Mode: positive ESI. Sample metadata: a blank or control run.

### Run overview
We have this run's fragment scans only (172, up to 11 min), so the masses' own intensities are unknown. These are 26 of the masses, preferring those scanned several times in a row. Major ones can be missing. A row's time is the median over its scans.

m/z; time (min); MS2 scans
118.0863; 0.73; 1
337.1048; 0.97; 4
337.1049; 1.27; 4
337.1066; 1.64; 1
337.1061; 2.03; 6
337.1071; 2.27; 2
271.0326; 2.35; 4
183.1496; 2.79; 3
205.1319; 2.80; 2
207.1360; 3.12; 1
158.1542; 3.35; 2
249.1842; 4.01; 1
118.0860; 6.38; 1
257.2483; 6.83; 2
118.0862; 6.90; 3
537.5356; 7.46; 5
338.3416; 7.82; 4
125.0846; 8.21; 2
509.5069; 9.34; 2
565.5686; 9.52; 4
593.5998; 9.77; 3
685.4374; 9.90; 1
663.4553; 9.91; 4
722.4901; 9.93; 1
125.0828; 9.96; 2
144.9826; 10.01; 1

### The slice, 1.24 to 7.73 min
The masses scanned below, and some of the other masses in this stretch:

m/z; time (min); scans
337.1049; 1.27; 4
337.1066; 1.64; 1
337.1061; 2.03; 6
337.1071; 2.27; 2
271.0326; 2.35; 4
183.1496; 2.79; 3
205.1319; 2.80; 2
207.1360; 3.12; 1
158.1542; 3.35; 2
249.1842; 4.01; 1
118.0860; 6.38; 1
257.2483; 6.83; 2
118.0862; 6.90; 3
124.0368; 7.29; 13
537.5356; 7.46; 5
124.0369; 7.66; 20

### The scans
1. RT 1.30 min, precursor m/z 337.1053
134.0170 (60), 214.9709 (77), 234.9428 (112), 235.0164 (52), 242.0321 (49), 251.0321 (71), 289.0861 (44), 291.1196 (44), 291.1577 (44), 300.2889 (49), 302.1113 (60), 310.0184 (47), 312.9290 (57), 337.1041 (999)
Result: Ion formula probably C18H18NaO5+.

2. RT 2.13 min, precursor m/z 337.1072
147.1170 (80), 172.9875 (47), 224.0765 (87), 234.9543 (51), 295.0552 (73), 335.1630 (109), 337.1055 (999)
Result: Ion formula probably C20H17O5+.

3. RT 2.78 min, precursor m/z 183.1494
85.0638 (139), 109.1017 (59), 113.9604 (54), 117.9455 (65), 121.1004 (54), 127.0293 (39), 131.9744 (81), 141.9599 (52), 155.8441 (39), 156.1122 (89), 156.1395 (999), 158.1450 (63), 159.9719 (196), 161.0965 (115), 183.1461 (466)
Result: Ion formula C10H19N2O+; adduct and structure open. This scan alone may not settle the call.

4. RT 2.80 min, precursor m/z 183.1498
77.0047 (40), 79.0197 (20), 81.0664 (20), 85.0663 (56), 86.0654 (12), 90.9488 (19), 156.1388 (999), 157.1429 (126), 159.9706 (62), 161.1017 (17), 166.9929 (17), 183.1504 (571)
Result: Ion C10H19N2O+, likely [M+H]+ of C10H18N2O; structure open. This scan alone may not settle the call.
Annotated peaks:
- 183.1504 precursor
- 156.1388 C9H18NO+ loss of HCN

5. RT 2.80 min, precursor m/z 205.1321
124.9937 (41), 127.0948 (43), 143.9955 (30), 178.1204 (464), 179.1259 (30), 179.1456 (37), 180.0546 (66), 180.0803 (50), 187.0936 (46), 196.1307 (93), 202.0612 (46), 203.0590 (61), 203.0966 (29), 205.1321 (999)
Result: Comes out with scan 4, and together they fit one molecule, C10H18N2O, as [M+H]+ there and [M+Na]+ here. The ion is then C10H18N2NaO+.
Annotated peaks:
- 205.1321 precursor
- 178.1204 C9H17NNaO+ loss of HCN

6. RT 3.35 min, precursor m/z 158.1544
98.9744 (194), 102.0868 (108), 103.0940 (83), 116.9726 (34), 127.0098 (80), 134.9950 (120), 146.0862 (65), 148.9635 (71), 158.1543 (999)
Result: Ion formula C9H20NO+; adduct and structure open. This scan alone may not settle the call.

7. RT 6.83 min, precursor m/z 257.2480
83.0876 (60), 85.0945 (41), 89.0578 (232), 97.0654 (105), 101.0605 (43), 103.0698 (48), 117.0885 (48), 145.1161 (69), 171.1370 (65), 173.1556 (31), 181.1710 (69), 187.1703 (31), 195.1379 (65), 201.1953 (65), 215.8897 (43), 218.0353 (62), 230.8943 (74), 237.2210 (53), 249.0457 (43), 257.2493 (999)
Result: Ion formula C16H33O2+; adduct and structure open. This scan alone may not settle the call.

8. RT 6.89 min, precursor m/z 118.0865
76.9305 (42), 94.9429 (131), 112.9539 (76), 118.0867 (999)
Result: Ion formula probably C5H12NO2+. This scan alone may not settle the call.

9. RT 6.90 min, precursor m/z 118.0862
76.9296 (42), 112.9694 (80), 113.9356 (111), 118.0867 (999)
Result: Ion formula C5H12NO2+; adduct and structure open.

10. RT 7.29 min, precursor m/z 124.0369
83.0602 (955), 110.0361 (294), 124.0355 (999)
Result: Ion formula probably C4H7NNaO2+. This scan alone may not settle the call.

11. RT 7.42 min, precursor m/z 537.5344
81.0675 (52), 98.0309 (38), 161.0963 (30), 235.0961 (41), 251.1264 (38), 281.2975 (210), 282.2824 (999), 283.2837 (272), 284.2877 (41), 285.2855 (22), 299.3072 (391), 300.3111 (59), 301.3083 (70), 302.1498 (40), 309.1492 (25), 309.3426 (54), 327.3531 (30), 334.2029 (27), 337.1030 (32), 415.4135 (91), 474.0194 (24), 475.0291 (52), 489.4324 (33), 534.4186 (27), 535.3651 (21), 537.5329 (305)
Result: Ion formula C34H69N2O2+; adduct and structure open. This scan alone may not settle the call. Much of the strong signal is not assigned to this ion.

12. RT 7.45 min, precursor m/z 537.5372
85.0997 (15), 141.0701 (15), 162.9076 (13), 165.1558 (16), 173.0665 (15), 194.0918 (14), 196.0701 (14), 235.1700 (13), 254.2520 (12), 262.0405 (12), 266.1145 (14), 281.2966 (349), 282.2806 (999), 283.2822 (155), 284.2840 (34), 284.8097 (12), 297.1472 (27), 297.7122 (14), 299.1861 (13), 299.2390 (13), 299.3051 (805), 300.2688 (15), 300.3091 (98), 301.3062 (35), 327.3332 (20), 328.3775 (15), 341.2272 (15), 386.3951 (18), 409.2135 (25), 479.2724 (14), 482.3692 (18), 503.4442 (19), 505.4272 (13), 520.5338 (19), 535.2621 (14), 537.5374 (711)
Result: [M+H]+ of C34H68N2O2; a weak lead is N-[2-(hexadecanoylamino)ethyl]hexadecanamide, CCCCCCCCCCCCCCCC(=O)NCCNC(=O)CCCCCCCCCCCCCCC or something close to it. Likely class: Fatty Acyls.
Annotated peaks:
- 537.5374 precursor
- 299.3051 C18H39N2O+
- 282.2806 C18H36NO+
- 281.2966 C18H37N2+

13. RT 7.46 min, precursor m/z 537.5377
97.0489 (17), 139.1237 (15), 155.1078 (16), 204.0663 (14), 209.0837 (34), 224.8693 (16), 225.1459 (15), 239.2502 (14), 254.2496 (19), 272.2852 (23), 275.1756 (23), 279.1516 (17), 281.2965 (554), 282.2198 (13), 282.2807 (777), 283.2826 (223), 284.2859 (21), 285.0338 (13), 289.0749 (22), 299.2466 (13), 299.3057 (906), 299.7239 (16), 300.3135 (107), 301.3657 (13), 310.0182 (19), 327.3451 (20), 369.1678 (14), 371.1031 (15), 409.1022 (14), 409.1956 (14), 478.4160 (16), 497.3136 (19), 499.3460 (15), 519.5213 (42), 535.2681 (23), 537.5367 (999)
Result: [M+H]+ of C34H68N2O2; a weak lead is N-[2-(hexadecanoylamino)ethyl]hexadecanamide, CCCCCCCCCCCCCCCC(=O)NCCNC(=O)CCCCCCCCCCCCCCC or something close to it. Likely class: Fatty Acyls.
Annotated peaks:
- 537.5367 precursor
- 519.5213 C34H67N2O+ loss of H2O
- 299.3057 C18H39N2O+
- 282.2807 C18H36NO+
- 281.2965 C18H37N2+

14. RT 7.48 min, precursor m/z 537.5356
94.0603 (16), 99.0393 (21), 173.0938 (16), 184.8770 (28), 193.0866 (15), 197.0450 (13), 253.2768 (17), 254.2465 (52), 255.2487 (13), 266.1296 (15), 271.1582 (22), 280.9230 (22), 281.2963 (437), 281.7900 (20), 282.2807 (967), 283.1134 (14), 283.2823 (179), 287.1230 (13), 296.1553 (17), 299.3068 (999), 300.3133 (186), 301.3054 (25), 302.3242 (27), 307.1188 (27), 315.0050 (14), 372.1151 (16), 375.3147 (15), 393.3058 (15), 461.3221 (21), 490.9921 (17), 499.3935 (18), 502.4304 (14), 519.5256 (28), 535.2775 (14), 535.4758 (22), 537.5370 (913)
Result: [M+H]+ of C34H68N2O2; a weak lead is N-[2-(hexadecanoylamino)ethyl]hexadecanamide, CCCCCCCCCCCCCCCC(=O)NCCNC(=O)CCCCCCCCCCCCCCC or something close to it. Likely class: Fatty Acyls.
Annotated peaks:
- 537.5370 precursor
- 299.3068 C18H39N2O+
- 282.2807 C18H36NO+
- 281.2963 C18H37N2+
- 254.2465 C16H32NO+

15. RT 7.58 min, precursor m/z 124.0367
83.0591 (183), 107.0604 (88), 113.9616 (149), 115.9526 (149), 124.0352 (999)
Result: Ion formula probably C4H7NNaO2+. This scan alone may not settle the call.

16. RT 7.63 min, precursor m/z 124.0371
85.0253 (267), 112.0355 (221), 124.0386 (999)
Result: Ion formula probably C4H7NNaO2+. This scan alone may not settle the call.
Annotated peaks:
- 85.0253 C2H6NaO2+ loss of C2HN

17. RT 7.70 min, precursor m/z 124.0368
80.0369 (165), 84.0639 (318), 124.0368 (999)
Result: Ion formula probably C4H7NNaO2+. This scan alone may not settle the call.

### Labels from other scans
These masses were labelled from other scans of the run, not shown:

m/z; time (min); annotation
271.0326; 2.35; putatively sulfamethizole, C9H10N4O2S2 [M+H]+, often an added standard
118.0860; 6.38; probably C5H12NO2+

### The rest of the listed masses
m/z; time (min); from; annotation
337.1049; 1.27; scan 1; tentatively C18H18NaO5+
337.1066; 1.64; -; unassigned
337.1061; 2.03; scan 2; tentatively C20H17O5+
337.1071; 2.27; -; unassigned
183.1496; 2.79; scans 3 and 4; probably C10H18N2O [M+H]+
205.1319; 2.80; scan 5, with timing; probably [M+Na]+ of the molecule that gives 183.1496 (C10H18N2O)
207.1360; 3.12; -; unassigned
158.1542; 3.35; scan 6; probably C9H20NO+
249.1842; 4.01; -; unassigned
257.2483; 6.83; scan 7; probably C16H33O2+
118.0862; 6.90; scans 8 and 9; tentatively C5H12NO2+
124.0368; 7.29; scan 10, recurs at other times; tentatively C4H7NNaO2+ (perhaps background, or a peak's tail)
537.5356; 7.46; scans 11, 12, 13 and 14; tentatively N-[2-(hexadecanoylamino)ethyl]hexadecanamide or an isomer, C34H68N2O2 [M+H]+, usually a lab contaminant
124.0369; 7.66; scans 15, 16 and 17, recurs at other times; tentatively C4H7NNaO2+ (perhaps background, or a peak's tail)

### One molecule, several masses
- At 2.79 min, 2 masses probably come from one molecule, C10H18N2O: 183.1496 [M+H]+ and 205.1319 [M+Na]+.